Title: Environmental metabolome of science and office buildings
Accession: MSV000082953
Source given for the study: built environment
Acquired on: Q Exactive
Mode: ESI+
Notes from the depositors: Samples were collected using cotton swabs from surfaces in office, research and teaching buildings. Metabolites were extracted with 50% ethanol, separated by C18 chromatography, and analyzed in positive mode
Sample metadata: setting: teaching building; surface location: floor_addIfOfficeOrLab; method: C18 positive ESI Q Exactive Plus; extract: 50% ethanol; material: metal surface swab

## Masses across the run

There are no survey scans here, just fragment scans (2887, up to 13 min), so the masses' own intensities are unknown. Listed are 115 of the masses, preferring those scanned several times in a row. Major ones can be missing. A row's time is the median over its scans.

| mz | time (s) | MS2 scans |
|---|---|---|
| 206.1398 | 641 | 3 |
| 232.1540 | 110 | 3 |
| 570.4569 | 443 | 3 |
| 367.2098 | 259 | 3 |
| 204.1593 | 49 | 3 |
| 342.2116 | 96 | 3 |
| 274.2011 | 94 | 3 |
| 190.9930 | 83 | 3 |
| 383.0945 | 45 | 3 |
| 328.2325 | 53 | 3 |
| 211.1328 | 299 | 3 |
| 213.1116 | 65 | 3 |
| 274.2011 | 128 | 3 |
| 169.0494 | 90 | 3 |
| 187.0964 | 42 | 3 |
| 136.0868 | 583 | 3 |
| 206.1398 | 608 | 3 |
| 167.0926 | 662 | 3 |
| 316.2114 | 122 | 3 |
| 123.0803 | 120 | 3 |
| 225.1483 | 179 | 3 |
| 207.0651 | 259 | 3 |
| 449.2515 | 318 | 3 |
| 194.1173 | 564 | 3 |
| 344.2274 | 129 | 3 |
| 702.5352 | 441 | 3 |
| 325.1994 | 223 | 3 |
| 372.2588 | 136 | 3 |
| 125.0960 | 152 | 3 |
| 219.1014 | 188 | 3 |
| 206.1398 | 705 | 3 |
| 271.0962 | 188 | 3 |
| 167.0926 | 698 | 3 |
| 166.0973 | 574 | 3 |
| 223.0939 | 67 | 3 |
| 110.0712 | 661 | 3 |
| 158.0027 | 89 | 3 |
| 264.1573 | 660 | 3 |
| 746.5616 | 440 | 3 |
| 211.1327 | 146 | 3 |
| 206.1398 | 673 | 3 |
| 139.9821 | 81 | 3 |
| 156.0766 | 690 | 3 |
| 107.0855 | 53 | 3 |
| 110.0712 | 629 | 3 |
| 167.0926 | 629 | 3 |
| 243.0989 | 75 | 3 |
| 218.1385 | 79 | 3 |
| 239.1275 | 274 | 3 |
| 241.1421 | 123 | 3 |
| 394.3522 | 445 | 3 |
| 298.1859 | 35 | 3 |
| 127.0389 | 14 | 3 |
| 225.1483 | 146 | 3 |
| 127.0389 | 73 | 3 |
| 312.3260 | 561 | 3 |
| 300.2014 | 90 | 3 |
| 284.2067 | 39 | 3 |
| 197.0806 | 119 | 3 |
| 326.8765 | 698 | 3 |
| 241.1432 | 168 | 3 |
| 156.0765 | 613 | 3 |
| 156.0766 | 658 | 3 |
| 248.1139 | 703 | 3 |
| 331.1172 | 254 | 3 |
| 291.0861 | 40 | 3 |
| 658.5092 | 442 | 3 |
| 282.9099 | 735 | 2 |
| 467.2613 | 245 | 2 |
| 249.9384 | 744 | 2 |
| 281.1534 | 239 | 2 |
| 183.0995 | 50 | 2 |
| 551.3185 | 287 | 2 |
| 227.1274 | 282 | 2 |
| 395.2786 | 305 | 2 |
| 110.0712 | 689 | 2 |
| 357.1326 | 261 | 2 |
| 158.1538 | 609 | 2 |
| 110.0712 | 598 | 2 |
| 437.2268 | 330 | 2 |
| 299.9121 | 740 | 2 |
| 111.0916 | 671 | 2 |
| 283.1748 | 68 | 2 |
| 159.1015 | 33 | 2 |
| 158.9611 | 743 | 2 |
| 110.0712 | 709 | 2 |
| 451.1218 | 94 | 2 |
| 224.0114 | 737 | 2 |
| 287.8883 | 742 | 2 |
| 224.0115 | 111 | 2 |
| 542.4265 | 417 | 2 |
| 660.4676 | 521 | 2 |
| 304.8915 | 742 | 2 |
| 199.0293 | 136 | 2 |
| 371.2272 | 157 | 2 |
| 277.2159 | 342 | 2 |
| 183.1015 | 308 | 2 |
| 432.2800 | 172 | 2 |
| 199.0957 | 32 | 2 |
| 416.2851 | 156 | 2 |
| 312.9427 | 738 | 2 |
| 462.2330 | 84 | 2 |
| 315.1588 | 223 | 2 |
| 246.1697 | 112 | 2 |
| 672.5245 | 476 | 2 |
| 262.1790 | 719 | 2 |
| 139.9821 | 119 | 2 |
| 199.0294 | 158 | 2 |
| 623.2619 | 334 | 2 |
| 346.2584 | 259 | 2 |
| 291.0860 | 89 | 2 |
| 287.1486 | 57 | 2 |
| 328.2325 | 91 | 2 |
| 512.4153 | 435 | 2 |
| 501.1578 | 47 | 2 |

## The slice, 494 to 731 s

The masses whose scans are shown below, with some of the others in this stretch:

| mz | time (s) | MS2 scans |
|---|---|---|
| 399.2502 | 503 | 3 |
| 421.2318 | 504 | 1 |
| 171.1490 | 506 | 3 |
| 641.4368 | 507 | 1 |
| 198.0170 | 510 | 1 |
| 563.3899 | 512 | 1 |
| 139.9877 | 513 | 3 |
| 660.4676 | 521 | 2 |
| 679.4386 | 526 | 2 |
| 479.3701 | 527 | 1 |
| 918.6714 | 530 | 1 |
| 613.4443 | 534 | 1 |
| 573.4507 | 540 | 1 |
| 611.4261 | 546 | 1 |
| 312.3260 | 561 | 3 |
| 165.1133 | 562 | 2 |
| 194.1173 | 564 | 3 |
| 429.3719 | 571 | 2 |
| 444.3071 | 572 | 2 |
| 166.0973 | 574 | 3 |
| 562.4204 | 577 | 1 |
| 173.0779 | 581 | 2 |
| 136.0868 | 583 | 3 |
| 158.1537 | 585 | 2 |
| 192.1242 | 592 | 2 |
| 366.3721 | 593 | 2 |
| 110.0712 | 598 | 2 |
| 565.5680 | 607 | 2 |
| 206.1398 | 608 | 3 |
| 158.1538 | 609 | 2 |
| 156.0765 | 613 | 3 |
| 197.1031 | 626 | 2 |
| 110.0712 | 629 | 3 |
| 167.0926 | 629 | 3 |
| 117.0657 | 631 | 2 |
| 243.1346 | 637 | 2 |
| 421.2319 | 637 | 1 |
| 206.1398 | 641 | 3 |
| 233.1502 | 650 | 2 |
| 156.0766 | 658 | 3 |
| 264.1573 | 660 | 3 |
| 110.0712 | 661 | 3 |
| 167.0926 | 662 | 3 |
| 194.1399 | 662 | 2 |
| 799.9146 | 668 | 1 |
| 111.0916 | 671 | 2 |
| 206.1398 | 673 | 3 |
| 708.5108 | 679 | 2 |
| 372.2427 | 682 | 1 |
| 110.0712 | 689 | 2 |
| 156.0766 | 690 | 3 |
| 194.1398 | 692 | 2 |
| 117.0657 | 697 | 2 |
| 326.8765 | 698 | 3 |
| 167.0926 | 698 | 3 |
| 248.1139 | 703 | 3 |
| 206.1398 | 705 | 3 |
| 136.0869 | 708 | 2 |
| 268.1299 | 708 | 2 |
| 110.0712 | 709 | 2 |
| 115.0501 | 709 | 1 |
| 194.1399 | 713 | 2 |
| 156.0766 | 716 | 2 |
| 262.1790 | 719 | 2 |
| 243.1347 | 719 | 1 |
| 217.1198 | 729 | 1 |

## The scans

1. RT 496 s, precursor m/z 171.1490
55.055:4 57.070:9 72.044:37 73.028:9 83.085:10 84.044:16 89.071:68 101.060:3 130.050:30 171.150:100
[M+H]+ of C9H18N2O; a weak lead is 3-Cyclohexyl-1,1-dimethylurea, CN(C)C(=O)NC1CCCCC1 or something close to it. Estimated probability 0.50.
Chance of each structure for C9H18N2O [M+H]+:
  3-Cyclohexyl-1,1-dimethylurea, CN(C)C(=O)NC1CCCCC1 (26%)
  other (74%)
Fragment ions:
  55.055: C4H7+
  57.070: C4H9+
  72.044: C3H6NO+ (loss of C6H13N)
  83.085: C6H11+ (loss of C3H8N2O)
  84.044: C4H6NO+ (loss of C5H13N)
  89.071: C3H9N2O+ (loss of C6H10)
  171.150: precursor

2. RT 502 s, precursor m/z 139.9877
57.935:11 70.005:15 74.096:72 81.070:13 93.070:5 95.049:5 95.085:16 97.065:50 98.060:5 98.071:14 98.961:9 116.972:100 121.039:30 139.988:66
Likely inorganic or metal-containing ion. A better scan would help confirm this. Estimated probability 0.78.

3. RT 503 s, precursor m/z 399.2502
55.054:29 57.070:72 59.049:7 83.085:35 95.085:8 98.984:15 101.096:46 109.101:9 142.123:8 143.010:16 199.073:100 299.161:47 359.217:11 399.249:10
[M+H]+ of C18H39O7P, probably Tri(butoxyethyl)phosphate, CCCCOCCOP(=O)(OCCOCCCC)OCCOCCCC. Estimated probability 0.78.
Chance of each structure for C18H39O7P [M+H]+:
  Tri(butoxyethyl)phosphate, CCCCOCCOP(=O)(OCCOCCCC)OCCOCCCC (78%)
  other (22%)
Fragment ions:
  55.054: C4H7+
  57.070: C4H9+
  59.049: C3H7O+
  83.085: C6H11+
  95.085: C7H11+
  98.984: H4O4P+
  101.096: C6H13O+
  109.101: C8H13+
  143.010: C2H8O5P+
  199.073: C6H16O5P+
  299.161: C12H28O6P+
  399.249: precursor

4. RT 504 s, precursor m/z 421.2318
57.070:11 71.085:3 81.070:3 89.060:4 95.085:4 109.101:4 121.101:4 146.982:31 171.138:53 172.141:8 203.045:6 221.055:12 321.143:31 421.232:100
[M+Na]+ of C18H39O7P, probably Tri(butoxyethyl)phosphate, CCCCOCCOP(=O)(OCCOCCCC)OCCOCCCC. Estimated probability 0.84.
Chance of each structure for C18H39O7P [M+Na]+:
  Tri(butoxyethyl)phosphate, CCCCOCCOP(=O)(OCCOCCCC)OCCOCCCC (84%)
  other (16%)
Fragment ions:
  57.070: C4H9+
  71.085: C5H11+
  81.070: C6H9+
  89.060: C4H9O2+
  95.085: C7H11+
  109.101: C8H13+
  121.101: C9H13+
  146.982: C2H5NaO4P+
  171.138: C10H19O2+
  203.045: C6H13NaO4P+
  221.055: C6H15NaO5P+
  321.143: C12H27NaO6P+
  421.232: precursor

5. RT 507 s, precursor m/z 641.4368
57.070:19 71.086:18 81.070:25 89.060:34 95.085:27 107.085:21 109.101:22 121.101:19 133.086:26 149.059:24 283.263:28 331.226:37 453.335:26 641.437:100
Tentative composition C37H62NaO7+. Estimated probability 0.51.
Fragment ions:
  57.070: C4H9+
  71.086: C5H11+
  81.070: C6H9+
  95.085: C7H11+
  107.085: C8H11+
  109.101: C8H13+
  121.101: C9H13+
  149.059: C9H9O2+
  283.263: C18H35O2+
  331.226: C21H31O3+
  641.437: precursor

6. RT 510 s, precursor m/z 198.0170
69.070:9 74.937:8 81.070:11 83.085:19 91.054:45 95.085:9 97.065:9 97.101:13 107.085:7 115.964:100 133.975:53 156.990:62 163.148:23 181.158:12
Not annotated.

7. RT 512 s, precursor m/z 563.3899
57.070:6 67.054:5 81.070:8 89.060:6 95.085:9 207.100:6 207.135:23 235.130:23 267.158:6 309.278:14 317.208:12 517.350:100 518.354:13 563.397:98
Small ions: 95.085 C7H11+, 89.060 C4H9O2+, 81.070 C6H9+, 67.054 C5H7+, 57.070 C4H9+.

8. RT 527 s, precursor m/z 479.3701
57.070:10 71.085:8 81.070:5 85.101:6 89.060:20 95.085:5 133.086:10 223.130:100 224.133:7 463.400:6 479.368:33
Tentative composition C27H52NaO5+. Estimated probability 0.78.
Fragment ions:
  57.070: C4H9+
  71.085: C5H11+
  81.070: C6H9+
  85.101: C6H13+
  95.085: C7H11+
  223.130: C11H20NaO3+
  479.368: precursor

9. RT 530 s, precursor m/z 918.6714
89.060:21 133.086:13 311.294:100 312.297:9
[M+NH4]+ of C46H92O16; probably CCCCCCCCCCCCCCCCCC(=O)OCCOCCOCCOCCOCCOCCOCCOCCOCCOCCOCCOCCOCCOCCO or a near isomer. Estimated probability 0.70. Likely class: Fatty Acyls.
Fragment ions:
  89.060: C4H9O2+
  133.086: C6H13O3+
  311.294: C20H39O2+

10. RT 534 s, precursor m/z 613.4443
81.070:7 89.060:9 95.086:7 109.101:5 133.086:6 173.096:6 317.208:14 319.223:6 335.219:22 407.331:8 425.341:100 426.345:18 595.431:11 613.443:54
Small ions: 133.086 C6H13O3+, 95.086 C7H11+, 89.060 C4H9O2+, 81.070 C6H9+. Candidate ion formulas, none certain: C36H62NaO6+ 0.08.

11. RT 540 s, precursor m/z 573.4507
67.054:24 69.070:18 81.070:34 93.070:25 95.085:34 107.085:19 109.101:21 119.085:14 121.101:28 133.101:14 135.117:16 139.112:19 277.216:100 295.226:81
Tentative composition C36H61O5+. Estimated probability 0.78.
Fragment ions:
  67.054: C5H7+
  69.070: C5H9+
  81.070: C6H9+
  93.070: C7H9+
  95.085: C7H11+
  107.085: C8H11+
  109.101: C8H13+
  119.085: C9H11+
  121.101: C9H13+
  133.101: C10H13+
  135.117: C10H15+
  139.112: C9H15O+
  277.216: C18H29O2+
  295.226: C18H31O3+

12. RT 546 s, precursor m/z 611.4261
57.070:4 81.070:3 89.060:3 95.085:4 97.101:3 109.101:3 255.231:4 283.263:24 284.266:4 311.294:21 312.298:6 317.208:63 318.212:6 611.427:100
Small ions: 109.101 C8H13+, 95.085 C7H11+, 81.070 C6H9+, 57.070 C4H9+.

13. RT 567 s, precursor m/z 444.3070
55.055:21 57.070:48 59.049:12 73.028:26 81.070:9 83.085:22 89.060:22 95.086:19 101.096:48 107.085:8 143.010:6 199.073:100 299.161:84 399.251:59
Ion C20H47NO7P+, likely [M+NH4]+ of C20H43O7P; structure open. Estimated probability 0.86.
Fragment ions:
  55.055: C4H7+
  57.070: C4H9+
  59.049: C3H7O+
  73.028: C3H5O2+
  81.070: C6H9+
  83.085: C6H11+
  89.060: C4H9O2+
  95.086: C7H11+
  101.096: C6H13O+
  107.085: C8H11+
  143.010: C2H8O5P+
  199.073: C6H16O5P+
  299.161: C12H28O6P+
  399.251: C18H40O7P+ (loss of C2H7N)

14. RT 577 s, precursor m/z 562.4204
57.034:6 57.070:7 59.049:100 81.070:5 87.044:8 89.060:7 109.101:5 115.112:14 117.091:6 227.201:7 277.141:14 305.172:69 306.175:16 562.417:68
Small ions: 117.091 C6H13O2+, 115.112 C7H15O+, 109.101 C8H13+, 89.060 C4H9O2+, 87.044 C4H7O2+, 81.070 C6H9+, 59.049 C3H7O+, 57.070 C4H9+, 57.034 C3H5O+.

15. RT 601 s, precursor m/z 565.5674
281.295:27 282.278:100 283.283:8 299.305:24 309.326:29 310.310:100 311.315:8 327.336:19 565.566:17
[M+H]+ of C36H72N2O2; probably N-[2-(hexadecanoylamino)ethyl]octadecanamide, CCCCCCCCCCCCCCCCCC(=O)NCCNC(=O)CCCCCCCCCCCCCCC or a near isomer. Estimated probability 0.73.
Fragment ions:
  281.295: C18H37N2+
  282.278: C18H36NO+
  299.305: C18H39N2O+
  309.326: C20H41N2+
  310.310: C20H40NO+
  327.336: C20H43N2O+
  565.566: precursor

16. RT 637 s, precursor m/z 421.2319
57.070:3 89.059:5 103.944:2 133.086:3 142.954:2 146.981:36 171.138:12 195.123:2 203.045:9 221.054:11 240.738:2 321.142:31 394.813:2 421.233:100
[M+Na]+ of C18H39O7P, probably Tri(butoxyethyl)phosphate, CCCCOCCOP(=O)(OCCOCCCC)OCCOCCCC. Estimated probability 0.87. Likely class: Organic phosphoric acids and derivatives.
Chance of each structure for C18H39O7P [M+Na]+:
  Tri(butoxyethyl)phosphate, CCCCOCCOP(=O)(OCCOCCCC)OCCOCCCC (87%)
  other (13%)
Fragment ions:
  57.070: C4H9+
  89.059: C4H9O2+
  133.086: C6H13O3+
  146.981: C2H5NaO4P+
  171.138: C10H19O2+
  203.045: C6H13NaO4P+
  221.054: C6H15NaO5P+
  321.142: C12H27NaO6P+
  421.233: precursor

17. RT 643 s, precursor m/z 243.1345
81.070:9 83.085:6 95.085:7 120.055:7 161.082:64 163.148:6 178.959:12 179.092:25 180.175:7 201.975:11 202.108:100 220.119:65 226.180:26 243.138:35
Tentative composition C12H15N6+. This ion alone may not settle the call. Estimated probability 0.90.
Fragment ions:
  81.070: C6H9+
  83.085: C6H11+
  95.085: C7H11+
  120.055: C6H6N3+
  161.082: C8H9N4+ (loss of C4H6N2)
  202.108: C10H12N5+ (loss of C2H3N)

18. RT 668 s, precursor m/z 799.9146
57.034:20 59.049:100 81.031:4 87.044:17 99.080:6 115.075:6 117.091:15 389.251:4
Small ions: 117.091 C6H13O2+, 115.075 C6H11O2+, 99.080 C6H11O+, 87.044 C4H7O2+, 59.049 C3H7O+, 57.034 C3H5O+.

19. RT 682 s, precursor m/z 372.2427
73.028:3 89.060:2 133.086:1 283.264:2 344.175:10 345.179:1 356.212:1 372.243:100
Tentative composition C25H30N3+.

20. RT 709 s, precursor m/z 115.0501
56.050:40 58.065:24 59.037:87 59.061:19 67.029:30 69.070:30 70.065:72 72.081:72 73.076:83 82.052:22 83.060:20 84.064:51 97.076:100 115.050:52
Tentative composition C4H7N2O2+. The call may need more than this one scan.

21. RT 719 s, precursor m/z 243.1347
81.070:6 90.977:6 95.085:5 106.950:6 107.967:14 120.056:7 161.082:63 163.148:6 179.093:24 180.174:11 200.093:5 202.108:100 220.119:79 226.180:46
Composition C12H15N6+; not identified further. This ion alone may not settle the call.

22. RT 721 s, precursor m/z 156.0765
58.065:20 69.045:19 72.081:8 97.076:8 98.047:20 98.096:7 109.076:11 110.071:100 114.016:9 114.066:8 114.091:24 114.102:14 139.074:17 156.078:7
Tentatively histidine, NC(Cc1c[nH]cn1)C(=O)O (C6H9N3O2, [M+H]+). Estimated probability 0.56.
Chance of each structure for C6H9N3O2 [M+H]+:
  histidine, NC(Cc1c[nH]cn1)C(=O)O (56%)
  other (44%)
Fragment ions:
  58.065: C3H8N+ (loss of C3H2N2O2)
  69.045: C3H5N2+ (loss of C3H5NO2)
  72.081: C4H10N+ (loss of C2N2O2)
  97.076: C5H9N2+ (loss of CHNO2)
  110.071: C5H8N3+ (loss of CH2O2)
  114.066: C4H8N3O+ (loss of C2H2O)
  139.074: C6H9N3O+•
  156.078: precursor

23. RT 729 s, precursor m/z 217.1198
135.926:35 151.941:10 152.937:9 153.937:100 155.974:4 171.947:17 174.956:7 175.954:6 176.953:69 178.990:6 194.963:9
Tentative composition C10H13N6+. A better scan would help confirm this. Some main peaks are unassigned, so the spectrum may be mixed.

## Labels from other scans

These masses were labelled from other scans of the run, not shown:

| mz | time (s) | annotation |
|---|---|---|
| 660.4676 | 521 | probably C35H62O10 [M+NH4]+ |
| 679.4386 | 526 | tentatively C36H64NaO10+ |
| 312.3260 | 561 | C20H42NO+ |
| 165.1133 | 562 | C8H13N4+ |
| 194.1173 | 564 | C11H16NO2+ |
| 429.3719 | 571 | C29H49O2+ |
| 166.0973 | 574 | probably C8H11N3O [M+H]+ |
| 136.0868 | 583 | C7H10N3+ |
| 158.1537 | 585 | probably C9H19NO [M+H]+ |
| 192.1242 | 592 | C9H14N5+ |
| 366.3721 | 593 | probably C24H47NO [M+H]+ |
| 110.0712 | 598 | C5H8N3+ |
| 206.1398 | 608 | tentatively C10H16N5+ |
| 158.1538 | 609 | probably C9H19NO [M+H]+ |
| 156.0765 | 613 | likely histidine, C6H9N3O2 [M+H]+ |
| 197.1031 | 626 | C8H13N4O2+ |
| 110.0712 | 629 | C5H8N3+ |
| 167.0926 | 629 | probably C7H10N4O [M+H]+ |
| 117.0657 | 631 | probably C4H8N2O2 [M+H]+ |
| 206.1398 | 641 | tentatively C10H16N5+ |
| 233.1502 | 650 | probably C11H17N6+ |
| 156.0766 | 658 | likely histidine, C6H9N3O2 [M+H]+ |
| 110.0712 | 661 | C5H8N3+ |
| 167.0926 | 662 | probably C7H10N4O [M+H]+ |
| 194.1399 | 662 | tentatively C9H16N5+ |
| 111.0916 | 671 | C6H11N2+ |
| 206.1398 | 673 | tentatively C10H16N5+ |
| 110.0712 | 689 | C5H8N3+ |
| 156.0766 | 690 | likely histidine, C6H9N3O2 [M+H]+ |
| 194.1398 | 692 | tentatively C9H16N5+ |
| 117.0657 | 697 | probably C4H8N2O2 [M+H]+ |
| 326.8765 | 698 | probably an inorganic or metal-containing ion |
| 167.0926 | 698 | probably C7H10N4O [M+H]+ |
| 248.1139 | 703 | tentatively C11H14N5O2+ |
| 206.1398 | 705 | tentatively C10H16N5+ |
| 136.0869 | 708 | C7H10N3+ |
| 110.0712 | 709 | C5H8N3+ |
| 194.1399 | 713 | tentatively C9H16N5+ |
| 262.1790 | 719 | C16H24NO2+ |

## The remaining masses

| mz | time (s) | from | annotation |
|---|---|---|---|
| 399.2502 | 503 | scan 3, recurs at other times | likely Tri(butoxyethyl)phosphate, C18H39O7P [M+H]+, usually a lab contaminant (perhaps background, or a peak's tail) |
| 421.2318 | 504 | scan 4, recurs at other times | likely Tri(butoxyethyl)phosphate, C18H39O7P [M+Na]+, usually a lab contaminant (perhaps background, or a peak's tail) |
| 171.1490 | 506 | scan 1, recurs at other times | tentatively 3-Cyclohexyl-1,1-dimethylurea or an isomer, C9H18N2O [M+H]+ (perhaps background, or a peak's tail) |
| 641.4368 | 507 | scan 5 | tentatively C37H62NaO7+ |
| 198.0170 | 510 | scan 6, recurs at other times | no label (perhaps background, or a peak's tail) |
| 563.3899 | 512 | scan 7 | no label |
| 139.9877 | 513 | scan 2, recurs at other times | probably an inorganic or metal-containing ion (perhaps background, or a peak's tail) |
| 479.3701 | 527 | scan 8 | tentatively C27H52NaO5+ |
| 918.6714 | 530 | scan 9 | likely CCCCCCCCCCCCCCCCCC(=O)OCCOCCOCCOCCOCCOCCOCCOCCOCCOCCOCCOCCOCCOCCO or an isomer, C46H92O16 [M+NH4]+, usually a lab contaminant |
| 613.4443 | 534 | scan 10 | no label |
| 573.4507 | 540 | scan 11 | tentatively C36H61O5+ |
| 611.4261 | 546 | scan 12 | no label |
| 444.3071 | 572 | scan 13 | probably C20H43O7P [M+NH4]+ |
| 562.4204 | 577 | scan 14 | no label |
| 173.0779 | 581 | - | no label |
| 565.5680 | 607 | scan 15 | likely N-[2-(hexadecanoylamino)ethyl]octadecanamide or an isomer, C36H72N2O2 [M+H]+, usually a lab contaminant |
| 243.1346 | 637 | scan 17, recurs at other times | tentatively C12H15N6+ (perhaps background, or a peak's tail) |
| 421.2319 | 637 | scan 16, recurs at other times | likely Tri(butoxyethyl)phosphate, C18H39O7P [M+Na]+, usually a lab contaminant (perhaps background, or a peak's tail) |
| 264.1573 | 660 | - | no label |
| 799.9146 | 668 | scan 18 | no label |
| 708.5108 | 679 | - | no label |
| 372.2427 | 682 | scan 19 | tentatively C25H30N3+ |
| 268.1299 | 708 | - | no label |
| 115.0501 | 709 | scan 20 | tentatively C4H7N2O2+ |
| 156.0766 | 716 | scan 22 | tentatively histidine, C6H9N3O2 [M+H]+ |
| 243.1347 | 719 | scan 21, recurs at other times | probably C12H15N6+ (perhaps background, or a peak's tail) |
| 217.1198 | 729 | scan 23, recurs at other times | tentatively C10H13N6+ (the spectrum may be mixed) (perhaps background, or a peak's tail) |